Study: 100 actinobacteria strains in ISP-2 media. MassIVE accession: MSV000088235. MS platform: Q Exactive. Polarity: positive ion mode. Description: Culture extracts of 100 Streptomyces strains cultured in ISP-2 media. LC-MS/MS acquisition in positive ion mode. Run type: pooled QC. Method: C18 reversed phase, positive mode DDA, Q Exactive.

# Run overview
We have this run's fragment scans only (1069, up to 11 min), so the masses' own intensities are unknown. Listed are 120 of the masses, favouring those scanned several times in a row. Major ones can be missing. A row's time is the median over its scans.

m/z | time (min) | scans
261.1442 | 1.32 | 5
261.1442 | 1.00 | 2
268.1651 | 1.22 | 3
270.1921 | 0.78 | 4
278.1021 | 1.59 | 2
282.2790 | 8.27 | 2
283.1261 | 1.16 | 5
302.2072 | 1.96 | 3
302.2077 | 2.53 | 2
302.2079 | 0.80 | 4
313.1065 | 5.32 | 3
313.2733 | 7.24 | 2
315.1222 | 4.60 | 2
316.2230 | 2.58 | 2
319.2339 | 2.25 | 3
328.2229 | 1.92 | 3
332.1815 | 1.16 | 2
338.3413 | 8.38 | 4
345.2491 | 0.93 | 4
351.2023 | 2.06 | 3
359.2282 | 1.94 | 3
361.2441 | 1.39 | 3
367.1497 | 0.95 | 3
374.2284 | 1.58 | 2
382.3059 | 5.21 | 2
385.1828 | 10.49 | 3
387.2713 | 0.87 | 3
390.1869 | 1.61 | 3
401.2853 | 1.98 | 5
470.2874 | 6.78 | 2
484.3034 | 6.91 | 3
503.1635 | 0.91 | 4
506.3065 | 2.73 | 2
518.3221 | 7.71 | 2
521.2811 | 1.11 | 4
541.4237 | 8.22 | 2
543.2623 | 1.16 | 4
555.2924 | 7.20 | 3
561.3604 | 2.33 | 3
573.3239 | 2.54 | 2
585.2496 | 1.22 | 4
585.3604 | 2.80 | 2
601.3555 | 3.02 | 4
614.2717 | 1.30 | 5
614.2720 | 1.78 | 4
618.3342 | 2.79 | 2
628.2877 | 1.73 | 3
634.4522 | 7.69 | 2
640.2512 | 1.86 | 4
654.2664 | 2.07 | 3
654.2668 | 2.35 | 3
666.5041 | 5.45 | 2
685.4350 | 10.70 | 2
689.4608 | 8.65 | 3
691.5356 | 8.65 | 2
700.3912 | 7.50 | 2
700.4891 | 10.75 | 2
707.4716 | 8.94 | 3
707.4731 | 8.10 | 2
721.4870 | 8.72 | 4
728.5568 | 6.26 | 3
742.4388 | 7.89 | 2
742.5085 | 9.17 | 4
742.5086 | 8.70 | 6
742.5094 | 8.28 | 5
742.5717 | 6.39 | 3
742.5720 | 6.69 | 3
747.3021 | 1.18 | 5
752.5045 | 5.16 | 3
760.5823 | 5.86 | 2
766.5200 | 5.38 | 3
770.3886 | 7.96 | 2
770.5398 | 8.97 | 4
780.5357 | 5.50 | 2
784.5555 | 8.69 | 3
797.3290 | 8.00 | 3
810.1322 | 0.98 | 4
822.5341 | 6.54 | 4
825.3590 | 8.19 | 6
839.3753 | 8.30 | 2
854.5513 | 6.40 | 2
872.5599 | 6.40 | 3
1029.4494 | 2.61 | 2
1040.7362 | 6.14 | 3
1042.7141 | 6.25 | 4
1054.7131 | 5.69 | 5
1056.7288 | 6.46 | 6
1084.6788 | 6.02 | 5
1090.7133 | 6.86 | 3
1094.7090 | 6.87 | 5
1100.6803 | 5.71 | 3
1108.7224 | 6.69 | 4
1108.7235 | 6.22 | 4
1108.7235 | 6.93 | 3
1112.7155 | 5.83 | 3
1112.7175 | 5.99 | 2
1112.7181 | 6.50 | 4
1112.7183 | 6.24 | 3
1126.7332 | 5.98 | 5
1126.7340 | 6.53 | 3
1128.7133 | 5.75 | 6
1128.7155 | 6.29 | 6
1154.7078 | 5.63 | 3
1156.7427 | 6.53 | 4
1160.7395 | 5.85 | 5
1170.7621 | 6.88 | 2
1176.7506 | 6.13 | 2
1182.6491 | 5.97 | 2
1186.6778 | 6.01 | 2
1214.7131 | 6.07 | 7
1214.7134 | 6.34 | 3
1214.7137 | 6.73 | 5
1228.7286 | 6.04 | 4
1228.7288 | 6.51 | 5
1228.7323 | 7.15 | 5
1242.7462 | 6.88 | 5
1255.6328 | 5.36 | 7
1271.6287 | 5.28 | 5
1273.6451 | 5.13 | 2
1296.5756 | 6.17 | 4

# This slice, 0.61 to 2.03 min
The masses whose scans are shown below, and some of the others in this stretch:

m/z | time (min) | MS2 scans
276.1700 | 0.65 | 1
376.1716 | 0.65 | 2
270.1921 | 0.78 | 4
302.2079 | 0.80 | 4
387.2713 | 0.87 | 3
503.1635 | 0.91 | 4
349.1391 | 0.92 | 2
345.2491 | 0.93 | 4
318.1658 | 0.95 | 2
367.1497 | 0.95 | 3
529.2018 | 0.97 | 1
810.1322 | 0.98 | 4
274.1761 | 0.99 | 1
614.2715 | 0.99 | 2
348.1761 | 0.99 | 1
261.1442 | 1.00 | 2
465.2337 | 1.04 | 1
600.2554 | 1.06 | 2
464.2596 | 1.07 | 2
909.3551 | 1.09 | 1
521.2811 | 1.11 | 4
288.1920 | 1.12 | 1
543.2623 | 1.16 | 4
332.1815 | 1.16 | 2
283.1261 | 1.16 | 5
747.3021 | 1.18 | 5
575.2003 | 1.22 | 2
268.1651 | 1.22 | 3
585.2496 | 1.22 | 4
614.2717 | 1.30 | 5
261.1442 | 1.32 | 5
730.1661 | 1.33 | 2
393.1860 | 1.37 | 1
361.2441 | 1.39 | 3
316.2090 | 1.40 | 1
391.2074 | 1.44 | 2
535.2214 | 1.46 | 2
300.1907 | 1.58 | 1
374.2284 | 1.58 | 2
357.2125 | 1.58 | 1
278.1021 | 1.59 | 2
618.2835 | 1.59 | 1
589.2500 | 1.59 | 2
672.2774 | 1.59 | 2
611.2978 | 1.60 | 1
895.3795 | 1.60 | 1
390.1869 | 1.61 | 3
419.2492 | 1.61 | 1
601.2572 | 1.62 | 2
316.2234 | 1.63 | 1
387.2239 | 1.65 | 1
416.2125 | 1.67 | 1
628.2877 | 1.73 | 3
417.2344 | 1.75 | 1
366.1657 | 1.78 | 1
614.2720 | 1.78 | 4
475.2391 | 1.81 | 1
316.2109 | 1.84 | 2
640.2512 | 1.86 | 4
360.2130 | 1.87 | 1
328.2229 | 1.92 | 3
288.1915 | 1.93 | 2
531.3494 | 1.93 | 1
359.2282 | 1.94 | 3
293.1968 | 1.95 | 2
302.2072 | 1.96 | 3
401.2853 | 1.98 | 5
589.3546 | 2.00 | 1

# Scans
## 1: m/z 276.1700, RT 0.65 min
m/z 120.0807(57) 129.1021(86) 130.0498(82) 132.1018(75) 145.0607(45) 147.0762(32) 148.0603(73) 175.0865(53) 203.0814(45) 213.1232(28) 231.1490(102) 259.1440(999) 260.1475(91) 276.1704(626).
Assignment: Composition C15H22N3O2+; not identified further. Estimated probability 0.99. Likely class: Carboxylic acids and derivatives.
Fragment ions:
  276.1704 = C15H22N3O2+ precursor
  259.1440 = C15H19N2O2+ loss of NH3
  231.1490 = C14H19N2O+ loss of CH3NO
  203.0814 = C11H11N2O2+ loss of C4H11N
  175.0865 = C10H11N2O+ loss of C5H11NO
  132.1018 = C6H14NO2+ loss of C9H8N2
  129.1021 = C6H13N2O+ loss of C9H9NO
  120.0807 = C8H10N+ loss of C7H12N2O2
Structure candidates for C15H21N3O2 [M+H]+, most likely first:
  0.39 3-(4-aminobutyl)-6-benzylpiperazine-2,5-dione, NCCCCC1NC(=O)C(Cc2ccccc2)NC1=O
  0.61 not listed

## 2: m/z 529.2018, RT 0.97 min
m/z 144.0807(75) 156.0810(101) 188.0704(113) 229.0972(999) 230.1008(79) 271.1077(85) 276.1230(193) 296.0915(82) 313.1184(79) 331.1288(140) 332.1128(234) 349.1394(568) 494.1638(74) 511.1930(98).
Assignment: Ion C23H33N2O12+, likely [M+H]+ of C23H32N2O12; structure open. Estimated probability 0.97.
Fragment ions:
  511.1930 = C23H31N2O11+ loss of H2O
  494.1638 = C23H28NO11+ loss of H2O + NH3
  349.1394 = C17H21N2O6+ loss of C6H12O6
  332.1128 = C17H18NO6+ loss of C6H15NO6
  331.1288 = C17H19N2O5+ loss of C6H14O7
  276.1230 = C15H18NO4+
  271.1077 = C15H15N2O3+
  229.0972 = C13H13N2O2+
  188.0704 = C11H10NO2+
  156.0810 = C11H10N+
  144.0807 = C10H10N+

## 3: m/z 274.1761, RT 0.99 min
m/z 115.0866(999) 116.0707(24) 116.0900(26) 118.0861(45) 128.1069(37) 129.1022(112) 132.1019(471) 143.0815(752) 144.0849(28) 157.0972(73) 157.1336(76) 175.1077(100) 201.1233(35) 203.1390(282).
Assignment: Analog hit: Ala-Ala-Ala | CC(N)C(=O)NC(C)C(=O)NC(C)C(=O)O | [M+H]+ | delta +42.0470 | +C3H6. (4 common, 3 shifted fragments) Likely C12H23N3O4, observed as [M+H]+. Treat the relationship as a lead only.
Fragment ions:
  203.1390 = C9H19N2O3+ loss of C3H5NO
  157.1336 = C8H17N2O+ loss of C4H7NO3
  143.0815 = C6H11N2O2+ loss of C6H13NO2
  132.1019 = C6H14NO2+ loss of C6H10N2O2
  115.0866 = C5H11N2O+ loss of C7H13NO3

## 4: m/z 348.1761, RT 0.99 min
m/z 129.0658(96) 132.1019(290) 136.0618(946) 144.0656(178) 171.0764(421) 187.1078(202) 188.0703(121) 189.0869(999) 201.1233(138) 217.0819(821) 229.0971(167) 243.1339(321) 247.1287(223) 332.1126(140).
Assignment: Ion C14H26N3O7+, likely [M+H]+ of C14H25N3O7; structure open. Estimated probability 0.99.
Fragment ions:
  247.1287 = C10H19N2O5+ loss of C4H7NO2
  243.1339 = C11H19N2O4+ loss of C3H7NO3
  229.0971 = C13H13N2O2+
  217.0819 = C8H13N2O5+ loss of C6H13NO2
  201.1233 = C9H17N2O3+ loss of C5H9NO4
  189.0869 = C7H13N2O4+ loss of C7H13NO3
  188.0703 = C11H10NO2+
  187.1078 = C8H15N2O3+ loss of C6H11NO4
  171.0764 = C7H11N2O3+ loss of C7H15NO4
  144.0656 = C6H10NO3+
  132.1019 = C6H14NO2+
  129.0658 = C5H9N2O2+

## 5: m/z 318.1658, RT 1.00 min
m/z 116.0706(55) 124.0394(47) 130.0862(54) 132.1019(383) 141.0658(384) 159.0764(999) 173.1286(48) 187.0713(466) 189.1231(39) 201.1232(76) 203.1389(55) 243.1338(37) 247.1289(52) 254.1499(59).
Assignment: Ion C13H24N3O6+, likely [M+H]+ of C13H23N3O6; structure open. Estimated probability 0.98.
Fragment ions:
  254.1499 = C12H20N3O3+ loss of CH2O2 + H2O
  247.1289 = C10H19N2O5+ loss of C3H5NO
  203.1389 = C9H19N2O3+ loss of C4H5NO3
  201.1232 = C9H17N2O3+ loss of C4H7NO3
  187.0713 = C7H11N2O4+ loss of C6H13NO2
  173.1286 = C8H17N2O2+ loss of C5H7NO4
  159.0764 = C6H11N2O3+ loss of C7H13NO3
  141.0658 = C6H9N2O2+ loss of C7H15NO4
  132.1019 = C6H14NO2+ loss of C7H10N2O4
  130.0862 = C6H12NO2+ loss of C7H12N2O4
  124.0394 = C6H6NO2+ loss of C7H18N2O4
  116.0706 = C5H10NO2+

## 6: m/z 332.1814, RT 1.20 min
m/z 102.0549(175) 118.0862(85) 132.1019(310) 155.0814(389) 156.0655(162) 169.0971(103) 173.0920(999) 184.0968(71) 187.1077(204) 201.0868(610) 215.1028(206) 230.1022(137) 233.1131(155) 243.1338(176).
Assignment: Ion C14H26N3O6+, likely [M+H]+ of C14H25N3O6; structure open. Estimated probability 0.99.
Fragment ions:
  243.1338 = C11H19N2O4+ loss of C3H7NO2
  233.1131 = C9H17N2O5+ loss of C5H9NO
  230.1022 = C10H16NO5+ loss of C4H10N2O
  215.1028 = C9H15N2O4+ loss of C5H11NO2
  201.0868 = C8H13N2O4+ loss of C6H13NO2
  187.1077 = C8H15N2O3+ loss of C6H11NO3
  184.0968 = C9H14NO3+ loss of C5H12N2O3
  173.0920 = C7H13N2O3+ loss of C7H13NO3
  169.0971 = C8H13N2O2+ loss of C6H13NO4
  156.0655 = C7H10NO3+ loss of C7H16N2O3
  155.0814 = C7H11N2O2+ loss of C7H15NO4
  132.1019 = C6H14NO2+
  118.0862 = C5H12NO2+
  102.0549 = C4H8NO2+

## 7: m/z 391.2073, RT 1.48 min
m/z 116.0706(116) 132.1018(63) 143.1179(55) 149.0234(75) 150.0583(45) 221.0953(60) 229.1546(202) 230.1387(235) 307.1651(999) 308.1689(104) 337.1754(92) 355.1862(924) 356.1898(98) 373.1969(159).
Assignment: Tentative composition C17H31N2O8+. Estimated probability 0.76.
Fragment ions:
  373.1969 = C17H29N2O7+ loss of H2O
  355.1862 = C17H27N2O6+ loss of 2 H2O
  337.1754 = C17H25N2O5+ loss of 3 H2O
  307.1651 = C16H23N2O4+
  230.1387 = C11H20NO4+ loss of C6H11NO4
  229.1546 = C11H21N2O3+ loss of C6H10O5
  149.0234 = C8H5O3+
  143.1179 = C7H15N2O+
  132.1018 = C6H14NO2+
  116.0706 = C5H10NO2+

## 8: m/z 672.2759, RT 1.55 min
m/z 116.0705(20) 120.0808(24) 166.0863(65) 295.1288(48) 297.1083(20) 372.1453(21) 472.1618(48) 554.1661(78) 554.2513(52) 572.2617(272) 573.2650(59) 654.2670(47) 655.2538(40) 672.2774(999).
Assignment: Formula C32H39F2N7O5S ([M+H]+), rings plus double bonds: 16. No structure assigned.
Fragment ions:
  672.2774 = C32H40F2N7O5S+ precursor
  654.2670 = C32H38F2N7O4S+ loss of H2O
  554.1661 = C27H26F2N5O4S+ loss of C5H14N2O
  120.0808 = C8H10N+
  116.0705 = C5H10NO2+

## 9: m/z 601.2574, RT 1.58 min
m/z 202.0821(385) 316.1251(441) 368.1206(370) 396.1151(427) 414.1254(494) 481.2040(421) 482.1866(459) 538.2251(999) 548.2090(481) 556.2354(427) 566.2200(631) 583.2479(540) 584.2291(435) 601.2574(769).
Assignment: Ion C23H37N8O11+, likely [M+H]+ of C23H36N8O11; structure open. Estimated probability 0.92.
Fragment ions:
  601.2574 = C23H37N8O11+ precursor
  584.2291 = C23H34N7O11+ loss of NH3
  583.2479 = C23H35N8O10+ loss of H2O
  566.2200 = C23H32N7O10+ loss of H2O + NH3
  556.2354 = C22H34N7O10+ loss of CH3NO
  548.2090 = C23H30N7O9+ loss of 2 H2O + NH3
  538.2251 = C22H32N7O9+ loss of CH5NO2
  481.2040 = C20H29N6O8+ loss of C3H8N2O3
  414.1254 = C15H20N5O9+ loss of C8H17N3O2
  396.1151 = C15H18N5O8+
  368.1206 = C14H18N5O7+
  316.1251 = C11H18N5O6+
  202.0821 = C7H12N3O4+

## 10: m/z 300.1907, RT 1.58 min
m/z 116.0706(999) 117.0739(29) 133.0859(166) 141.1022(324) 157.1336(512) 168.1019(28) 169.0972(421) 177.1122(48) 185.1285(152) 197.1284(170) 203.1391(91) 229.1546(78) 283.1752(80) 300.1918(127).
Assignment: Ion C14H26N3O4+, likely [M+H]+ of C14H25N3O4; structure open. Estimated probability 1.00. Likely class: Carboxylic acids and derivatives.
Fragment ions:
  300.1918 = C14H26N3O4+ precursor
  229.1546 = C11H21N2O3+ loss of C3H5NO
  203.1391 = C9H19N2O3+ loss of C5H7NO
  197.1284 = C10H17N2O2+ loss of C4H9NO2
  185.1285 = C9H17N2O2+ loss of C5H9NO2
  169.0972 = C8H13N2O2+ loss of C6H13NO2
  157.1336 = C8H17N2O+ loss of C6H9NO3
  141.1022 = C7H13N2O+ loss of C7H13NO3
  116.0706 = C5H10NO2+ loss of C9H16N2O2

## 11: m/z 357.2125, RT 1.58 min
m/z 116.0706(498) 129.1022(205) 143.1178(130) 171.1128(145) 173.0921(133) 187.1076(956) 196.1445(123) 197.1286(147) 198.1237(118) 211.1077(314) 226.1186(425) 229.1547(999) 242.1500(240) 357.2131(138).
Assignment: Ion C16H29N4O5+, likely [M+H]+ of C16H28N4O5; structure open. Estimated probability 0.99.
Fragment ions:
  357.2131 = C16H29N4O5+ precursor
  242.1500 = C11H20N3O3+ loss of C5H9NO2
  229.1547 = C11H21N2O3+ loss of C5H8N2O2
  226.1186 = C10H16N3O3+ loss of C6H13NO2
  211.1077 = C10H15N2O3+ loss of C6H14N2O2
  198.1237 = C9H16N3O2+ loss of C7H13NO3
  197.1286 = C10H17N2O2+ loss of C6H12N2O3
  196.1445 = C10H18N3O+ loss of C6H11NO4
  187.1076 = C8H15N2O3+ loss of C8H14N2O2
  173.0921 = C7H13N2O3+ loss of C9H16N2O2
  171.1128 = C8H15N2O2+ loss of C8H14N2O3
  143.1178 = C7H15N2O+
  129.1022 = C6H13N2O+
  116.0706 = C5H10NO2+

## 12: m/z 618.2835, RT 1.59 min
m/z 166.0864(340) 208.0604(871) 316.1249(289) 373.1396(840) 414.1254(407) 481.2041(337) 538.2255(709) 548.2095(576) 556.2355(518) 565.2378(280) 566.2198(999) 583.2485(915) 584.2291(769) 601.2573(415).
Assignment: Appears at about the same time as scan 9, and together they fit one molecule, C23H36N8O11, as [M+H]+ there and [M+NH4]+ here. So this ion is probably C23H40N9O11+.
Fragment ions:
  601.2573 = C23H37N8O11+ loss of NH3
  565.2378 = C23H33N8O9+ loss of 2 H2O + NH3
  556.2355 = C22H34N7O10+ loss of CH6N2O
  538.2255 = C22H32N7O9+
  481.2041 = C20H29N6O8+ loss of C3H11N3O3
  414.1254 = C15H20N5O9+
  316.1249 = C11H18N5O6+
  208.0604 = C10H10NO4+
  166.0864 = C9H12NO2+

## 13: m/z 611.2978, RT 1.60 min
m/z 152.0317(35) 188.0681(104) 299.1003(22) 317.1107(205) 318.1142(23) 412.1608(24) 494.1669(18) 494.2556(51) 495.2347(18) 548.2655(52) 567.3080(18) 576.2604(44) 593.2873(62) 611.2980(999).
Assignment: Mass differences fit H2O to 593.2873, H2O + NH3 to 576.2604. Formula: undetermined. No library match.

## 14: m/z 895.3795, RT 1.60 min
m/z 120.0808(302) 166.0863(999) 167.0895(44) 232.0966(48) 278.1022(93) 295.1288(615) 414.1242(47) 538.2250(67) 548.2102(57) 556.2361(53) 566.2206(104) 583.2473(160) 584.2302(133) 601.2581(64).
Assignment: Small ions: 166.0863 C9H12NO2+, 120.0808 C8H10N+. Commonly read as 120.0808 (phenylalanine immonium), though other structures fit. Formula: undetermined. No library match.

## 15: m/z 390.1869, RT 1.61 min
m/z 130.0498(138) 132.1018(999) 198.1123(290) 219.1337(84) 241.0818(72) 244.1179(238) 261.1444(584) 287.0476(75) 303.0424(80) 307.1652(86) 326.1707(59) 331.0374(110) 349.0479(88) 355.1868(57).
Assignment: Ion C16H28N3O8+, likely [M+H]+ of C16H27N3O8; structure open. Estimated probability 0.98. Likely class: Carboxylic acids and derivatives.
Fragment ions:
  326.1707 = C15H24N3O5+ loss of CH2O2 + H2O
  261.1444 = C11H21N2O5+ loss of C5H7NO3
  244.1179 = C11H18NO5+ loss of C5H10N2O3
  241.0818 = C10H13N2O5+ loss of C6H15NO3
  219.1337 = C9H19N2O4+ loss of C7H9NO4
  198.1123 = C10H16NO3+ loss of C6H12N2O5
  132.1018 = C6H14NO2+
  130.0498 = C5H8NO3+

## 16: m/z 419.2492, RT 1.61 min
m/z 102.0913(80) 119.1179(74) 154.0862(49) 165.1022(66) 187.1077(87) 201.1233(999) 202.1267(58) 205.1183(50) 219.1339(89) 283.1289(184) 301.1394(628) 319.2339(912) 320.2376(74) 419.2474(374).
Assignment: Tentatively bisucaberin B, NCCCCCN(O)C(=O)CCC(=O)NCCCCCN(O)C(=O)CCC(=O)O (C18H34N4O7, [M+H]+). Estimated probability 0.59. Likely class: Fatty Acyls.
Fragment ions:
  419.2474 = C18H35N4O7+ precursor
  319.2339 = C14H31N4O4+ loss of C4H4O3
  301.1394 = C13H21N2O6+ loss of C5H14N2O
  219.1339 = C9H19N2O4+
  205.1183 = C8H17N2O4+
  201.1233 = C9H17N2O3+
  187.1077 = C8H15N2O3+
  165.1022 = C9H13N2O+
  154.0862 = C8H12NO2+
  119.1179 = C5H15N2O+
  102.0913 = C5H12NO+
Structure candidates for C18H34N4O7 [M+H]+, most likely first:
  0.59 bisucaberin B, NCCCCCN(O)C(=O)CCC(=O)NCCCCCN(O)C(=O)CCC(=O)O
  0.41 not listed

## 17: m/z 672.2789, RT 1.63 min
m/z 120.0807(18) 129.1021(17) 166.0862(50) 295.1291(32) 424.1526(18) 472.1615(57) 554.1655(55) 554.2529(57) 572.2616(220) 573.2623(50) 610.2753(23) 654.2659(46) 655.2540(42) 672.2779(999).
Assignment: Level 4: C35H41F3N3O5P | [M+H]+.
Fragment ions:
  672.2779 = C35H42F3N3O5P+ precursor
  655.2540 = C35H39F3N2O5P+ loss of NH3
  554.1655 = C28H27F2N3O5P+ loss of C7H15F
  424.1526 = C25H21F3NO2+
  166.0862 = C9H12NO2+
  129.1021 = C6H13N2O+
  120.0807 = C8H10N+

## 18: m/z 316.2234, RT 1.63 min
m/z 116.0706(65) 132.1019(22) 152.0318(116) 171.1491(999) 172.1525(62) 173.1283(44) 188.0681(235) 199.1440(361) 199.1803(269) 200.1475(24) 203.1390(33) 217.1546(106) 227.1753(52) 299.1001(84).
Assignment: Ion C15H30N3O4+, likely [M+H]+ of C15H29N3O4; structure open. A better scan would help confirm this. Estimated probability 0.90.
Fragment ions:
  227.1753 = C12H23N2O2+ loss of C3H7NO2
  217.1546 = C10H21N2O3+ loss of C5H9NO
  199.1803 = C11H23N2O+ loss of C4H7NO3
  199.1440 = C10H19N2O2+ loss of C5H11NO2
  173.1283 = C8H17N2O2+ loss of C7H13NO2
  171.1491 = C9H19N2O+ loss of C6H11NO3
  116.0706 = C5H10NO2+

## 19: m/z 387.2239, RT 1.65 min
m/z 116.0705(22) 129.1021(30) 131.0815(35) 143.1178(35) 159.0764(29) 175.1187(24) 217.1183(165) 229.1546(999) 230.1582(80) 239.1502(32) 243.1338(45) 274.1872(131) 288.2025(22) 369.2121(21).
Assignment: Ion C17H31N4O6+, likely [M+H]+ of C17H30N4O6; structure open. Estimated probability 0.83.
Fragment ions:
  243.1338 = C11H19N2O4+ loss of C6H12N2O2
  229.1546 = C11H21N2O3+ loss of C6H10N2O3
  217.1183 = C9H17N2O4+ loss of C8H14N2O2

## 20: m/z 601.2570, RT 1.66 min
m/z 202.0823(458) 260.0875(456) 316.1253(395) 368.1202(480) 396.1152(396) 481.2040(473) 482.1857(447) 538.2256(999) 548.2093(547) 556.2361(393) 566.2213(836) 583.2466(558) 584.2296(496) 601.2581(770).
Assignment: Ion C23H37N8O11+, likely [M+H]+ of C23H36N8O11; structure open. Estimated probability 0.93.
Fragment ions:
  601.2581 = C23H37N8O11+ precursor
  584.2296 = C23H34N7O11+ loss of NH3
  583.2466 = C23H35N8O10+ loss of H2O
  566.2213 = C23H32N7O10+ loss of H2O + NH3
  556.2361 = C22H34N7O10+ loss of CH3NO
  548.2093 = C23H30N7O9+ loss of 2 H2O + NH3
  538.2256 = C22H32N7O9+ loss of CH5NO2
  482.1857 = C18H26N8O8+•
  481.2040 = C20H29N6O8+ loss of C3H8N2O3
  396.1152 = C15H18N5O8+
  368.1202 = C14H18N5O7+
  316.1253 = C11H18N5O6+
  260.0875 = C9H14N3O6+
  202.0823 = C7H12N3O4+

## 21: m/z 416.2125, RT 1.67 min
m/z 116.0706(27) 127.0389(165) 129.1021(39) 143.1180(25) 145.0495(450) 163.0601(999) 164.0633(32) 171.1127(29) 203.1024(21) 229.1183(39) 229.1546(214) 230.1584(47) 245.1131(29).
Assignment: Small ions: 163.0601 C6H11O5+, 145.0495 C6H9O4+, 127.0389 C6H7O3+. Commonly read as 163.0601 (hexose oxonium), though other structures fit. Formula: undetermined. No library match.

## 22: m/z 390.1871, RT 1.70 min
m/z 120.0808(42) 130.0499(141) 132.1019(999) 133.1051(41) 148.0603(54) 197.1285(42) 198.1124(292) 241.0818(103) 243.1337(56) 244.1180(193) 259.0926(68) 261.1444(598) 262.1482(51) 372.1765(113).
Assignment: Ion C16H28N3O8+, likely [M+H]+ of C16H27N3O8; structure open. Estimated probability 0.97. Likely class: Carboxylic acids and derivatives.
Fragment ions:
  372.1765 = C16H26N3O7+ loss of H2O
  261.1444 = C11H21N2O5+ loss of C5H7NO3
  259.0926 = C10H15N2O6+ loss of C6H13NO2
  244.1180 = C11H18NO5+ loss of C5H10N2O3
  243.1337 = C11H19N2O4+ loss of C5H9NO4
  241.0818 = C10H13N2O5+ loss of C6H15NO3
  198.1124 = C10H16NO3+ loss of C6H12N2O5
  197.1285 = C10H17N2O2+ loss of C6H11NO6
  148.0603 = C5H10NO4+
  132.1019 = C6H14NO2+
  130.0499 = C5H8NO3+
  120.0808 = C8H10N+

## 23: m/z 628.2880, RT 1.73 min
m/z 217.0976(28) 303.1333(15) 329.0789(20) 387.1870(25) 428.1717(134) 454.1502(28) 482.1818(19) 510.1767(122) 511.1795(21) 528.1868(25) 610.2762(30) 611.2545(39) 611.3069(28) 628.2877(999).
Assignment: Mass differences fit H2O to 610.2762. Formula: undetermined. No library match.

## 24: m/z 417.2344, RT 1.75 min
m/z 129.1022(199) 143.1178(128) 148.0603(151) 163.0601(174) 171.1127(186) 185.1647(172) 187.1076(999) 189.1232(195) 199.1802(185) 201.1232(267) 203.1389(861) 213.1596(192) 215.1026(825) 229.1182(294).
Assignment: Ion C18H33N4O7+, likely [M+H]+ of C18H32N4O7; structure open. Estimated probability 0.89.
Fragment ions:
  229.1182 = C10H17N2O4+ loss of C8H16N2O3
  215.1026 = C9H15N2O4+
  213.1596 = C11H21N2O2+
  203.1389 = C9H19N2O3+
  201.1232 = C9H17N2O3+
  199.1802 = C11H23N2O+
  189.1232 = C8H17N2O3+
  187.1076 = C8H15N2O3+
  185.1647 = C10H21N2O+
  171.1127 = C8H15N2O2+
  163.0601 = C6H11O5+
  148.0603 = C5H10NO4+
  143.1178 = C7H15N2O+
  129.1022 = C6H13N2O+

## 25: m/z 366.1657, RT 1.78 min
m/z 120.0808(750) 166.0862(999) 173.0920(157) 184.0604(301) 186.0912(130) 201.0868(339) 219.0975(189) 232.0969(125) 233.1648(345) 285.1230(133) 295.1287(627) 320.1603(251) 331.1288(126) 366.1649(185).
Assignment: Ion C17H24N3O6+, likely [M+H]+ of C17H23N3O6; structure open. Estimated probability 1.00. Likely class: Carboxylic acids and derivatives.
Fragment ions:
  366.1649 = C17H24N3O6+ precursor
  331.1288 = C17H19N2O5+ loss of H2O + NH3
  320.1603 = C16H22N3O4+ loss of CH2O2
  295.1287 = C14H19N2O5+ loss of C3H5NO
  285.1230 = C16H17N2O3+
  233.1648 = C14H21N2O+ loss of C3H3NO5
  232.0969 = C13H14NO3+ loss of C4H10N2O3
  219.0975 = C8H15N2O5+ loss of C9H9NO
  201.0868 = C8H13N2O4+ loss of C9H11NO2
  186.0912 = C12H12NO+ loss of C5H12N2O5
  184.0604 = C8H10NO4+ loss of C9H14N2O2
  173.0920 = C7H13N2O3+ loss of C10H11NO3
  166.0862 = C9H12NO2+
  120.0808 = C8H10N+
Structure candidates for C17H23N3O6 [M+H]+, most likely first:
  0.10 CC(N)C(=O)NC(CCC(=O)NC(Cc1ccccc1)C(=O)O)C(=O)O (in silico)
  0.05 Ala-Glu-Phe, CC(N)C(=O)NC(CCC(=O)O)C(=O)NC(Cc1ccccc1)C(=O)O
  0.85 not listed

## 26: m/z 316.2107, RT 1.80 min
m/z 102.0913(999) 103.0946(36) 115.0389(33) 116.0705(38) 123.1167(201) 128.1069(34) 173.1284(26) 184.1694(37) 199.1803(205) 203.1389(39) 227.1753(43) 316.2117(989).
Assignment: Ion C16H30NO5+, likely [M+H]+ of C16H29NO5; structure open. Estimated probability 0.88. Likely class: Fatty Acyls.
Fragment ions:
  316.2117 = C16H30NO5+ precursor
  123.1167 = C9H15+ loss of C7H15NO5
  102.0913 = C5H12NO+
Structure candidates for C16H29NO5 [M+H]+, most likely first:
  0.11 COC(=O)CCC(=O)OCCN1C(C)(C)CC(O)CC1(C)C
  0.03 CC1(C)CC(OC(=O)CCCC(=O)O)CC(C)(C)N1CCO (in silico)
  0.03 COC(=O)CCC(=O)OC1CC(C)(C)N(CCO)C(C)(C)C1 (in silico)
  0.83 not listed

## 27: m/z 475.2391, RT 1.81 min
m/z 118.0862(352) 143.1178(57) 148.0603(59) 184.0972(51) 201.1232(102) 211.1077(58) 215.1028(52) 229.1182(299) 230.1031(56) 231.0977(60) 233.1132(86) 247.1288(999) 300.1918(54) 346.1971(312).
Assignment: Ion C20H35N4O9+, likely [M+H]+ of C20H34N4O9; structure open. Estimated probability 0.96.
Fragment ions:
  346.1971 = C15H28N3O6+ loss of C5H7NO3
  300.1918 = C14H26N3O4+ loss of C6H9NO5
  247.1288 = C10H19N2O5+
  233.1132 = C9H17N2O5+
  231.0977 = C9H15N2O5+
  230.1031 = C10H16NO5+
  229.1182 = C10H17N2O4+
  215.1028 = C9H15N2O4+
  211.1077 = C10H15N2O3+
  201.1232 = C9H17N2O3+
  184.0972 = C9H14NO3+
  148.0603 = C5H10NO4+
  143.1178 = C7H15N2O+
  118.0862 = C5H12NO2+

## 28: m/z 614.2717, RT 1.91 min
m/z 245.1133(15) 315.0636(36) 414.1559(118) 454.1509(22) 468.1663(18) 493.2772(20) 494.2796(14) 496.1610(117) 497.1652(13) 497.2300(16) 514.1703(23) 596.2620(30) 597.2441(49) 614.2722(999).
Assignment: Mass differences fit NH3 to 597.2441, H2O to 596.2620. Formula: undetermined. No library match.

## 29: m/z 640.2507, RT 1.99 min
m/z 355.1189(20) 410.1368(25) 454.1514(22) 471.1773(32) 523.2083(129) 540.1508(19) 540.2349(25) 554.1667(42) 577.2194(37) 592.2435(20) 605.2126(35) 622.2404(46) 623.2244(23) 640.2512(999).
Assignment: Mass differences fit NH3 to 623.2244, H2O to 622.2404, H2O + NH3 to 605.2126. Tentative formulas, best first: C33H42N3O6S2+, score 0.53. Top candidate: [M+H]+ of C33H41N3O6S2. Under C33H42N3O6S2+: assigned product ions: 623.2244 C33H39N2O6S2+, 622.2404 C33H40N3O5S2+, 605.2126 C33H37N2O5S2+, 577.2194 C32H37N2O4S2+, 554.1667 C29H32NO6S2+, 540.2349 C29H38N3O3S2+, 540.1508 C28H30NO6S2+, 523.2083 C29H35N2O3S2+, 471.1773 C25H31N2O3S2+, 454.1514 C25H28NO3S2+, 355.1189 C21H23OS2+. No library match.

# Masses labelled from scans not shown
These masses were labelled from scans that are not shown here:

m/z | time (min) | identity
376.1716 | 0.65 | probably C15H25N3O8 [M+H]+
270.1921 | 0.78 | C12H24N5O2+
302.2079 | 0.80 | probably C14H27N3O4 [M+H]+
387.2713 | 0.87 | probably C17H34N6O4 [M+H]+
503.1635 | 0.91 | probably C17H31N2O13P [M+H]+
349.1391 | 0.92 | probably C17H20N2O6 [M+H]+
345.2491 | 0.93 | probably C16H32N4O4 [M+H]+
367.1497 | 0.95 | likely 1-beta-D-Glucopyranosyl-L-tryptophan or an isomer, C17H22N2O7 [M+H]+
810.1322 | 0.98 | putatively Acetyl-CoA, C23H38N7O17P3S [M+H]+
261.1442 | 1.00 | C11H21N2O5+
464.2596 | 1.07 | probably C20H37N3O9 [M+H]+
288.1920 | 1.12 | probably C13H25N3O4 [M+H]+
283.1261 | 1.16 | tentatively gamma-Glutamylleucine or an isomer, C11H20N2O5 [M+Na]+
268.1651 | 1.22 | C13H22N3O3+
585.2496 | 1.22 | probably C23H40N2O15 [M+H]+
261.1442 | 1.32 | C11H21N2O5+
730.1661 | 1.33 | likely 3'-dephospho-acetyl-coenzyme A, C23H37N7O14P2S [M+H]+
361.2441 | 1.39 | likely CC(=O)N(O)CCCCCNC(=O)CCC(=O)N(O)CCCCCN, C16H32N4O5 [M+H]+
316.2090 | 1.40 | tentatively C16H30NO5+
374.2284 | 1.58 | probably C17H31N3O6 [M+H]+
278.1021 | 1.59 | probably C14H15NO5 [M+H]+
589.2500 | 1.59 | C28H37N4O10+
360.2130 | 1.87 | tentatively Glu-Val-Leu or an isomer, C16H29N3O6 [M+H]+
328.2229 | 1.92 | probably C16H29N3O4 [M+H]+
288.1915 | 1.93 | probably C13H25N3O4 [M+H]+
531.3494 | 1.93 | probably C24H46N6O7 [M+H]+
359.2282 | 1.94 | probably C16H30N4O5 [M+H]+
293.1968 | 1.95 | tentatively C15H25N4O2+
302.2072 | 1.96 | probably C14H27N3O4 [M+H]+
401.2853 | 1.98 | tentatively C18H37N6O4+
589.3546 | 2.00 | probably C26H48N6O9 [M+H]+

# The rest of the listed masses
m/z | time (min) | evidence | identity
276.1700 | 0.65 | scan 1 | C15H22N3O2+
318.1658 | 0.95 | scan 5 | probably C13H23N3O6 [M+H]+
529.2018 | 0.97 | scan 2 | probably C23H32N2O12 [M+H]+
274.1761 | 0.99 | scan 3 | probably C12H23N3O4 [M+H]+
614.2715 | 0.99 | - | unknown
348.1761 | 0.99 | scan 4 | probably C14H25N3O7 [M+H]+
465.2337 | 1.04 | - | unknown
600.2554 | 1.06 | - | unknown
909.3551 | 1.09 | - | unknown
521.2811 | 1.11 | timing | probably [2M+H]+ of the molecule that gives 283.1261 (tentatively gamma-Glutamylleucine or an isomer)
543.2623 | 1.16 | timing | probably [2M+Na]+ of the molecule that gives 283.1261 (tentatively gamma-Glutamylleucine or an isomer)
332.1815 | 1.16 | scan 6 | probably C14H25N3O6 [M+H]+
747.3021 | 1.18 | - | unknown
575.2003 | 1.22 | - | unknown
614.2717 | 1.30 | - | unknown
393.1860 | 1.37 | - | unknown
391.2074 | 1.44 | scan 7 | tentatively C17H31N2O8+
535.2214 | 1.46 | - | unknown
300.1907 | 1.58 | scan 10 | probably C14H25N3O4 [M+H]+
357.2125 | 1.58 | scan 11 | probably C16H28N4O5 [M+H]+
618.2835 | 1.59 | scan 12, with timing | probably [M+NH4]+ of the molecule that gives 601.2572 (C23H36N8O11)
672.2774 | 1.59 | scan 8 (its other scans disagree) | probably C32H39F2N7O5S [M+H]+
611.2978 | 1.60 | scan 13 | unknown
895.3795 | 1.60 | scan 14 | unknown
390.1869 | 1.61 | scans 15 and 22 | probably C16H27N3O8 [M+H]+
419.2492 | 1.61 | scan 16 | tentatively bisucaberin B, C18H34N4O7 [M+H]+
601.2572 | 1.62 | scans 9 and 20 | probably C23H36N8O11 [M+H]+
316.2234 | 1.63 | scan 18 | probably C15H29N3O4 [M+H]+
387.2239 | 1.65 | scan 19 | probably C17H30N4O6 [M+H]+
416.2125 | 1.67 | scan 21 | unknown
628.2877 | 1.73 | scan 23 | unknown
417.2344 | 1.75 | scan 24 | probably C18H32N4O7 [M+H]+
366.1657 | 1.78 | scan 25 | probably C17H23N3O6 [M+H]+
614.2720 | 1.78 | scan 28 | unknown
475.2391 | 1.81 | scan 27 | probably C20H34N4O9 [M+H]+
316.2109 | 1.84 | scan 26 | probably C16H29NO5 [M+H]+
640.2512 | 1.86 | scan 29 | unknown

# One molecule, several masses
- At 1.16 min, 3 masses probably come from one molecule, tentatively gamma-Glutamylleucine or an isomer (C11H20N2O5): 283.1261 [M+Na]+, 521.2811 [2M+H]+ and 543.2623 [2M+Na]+.
- At 1.62 min, 2 masses probably come from one molecule, C23H36N8O11: 601.2572 [M+H]+ and 618.2835 [M+NH4]+.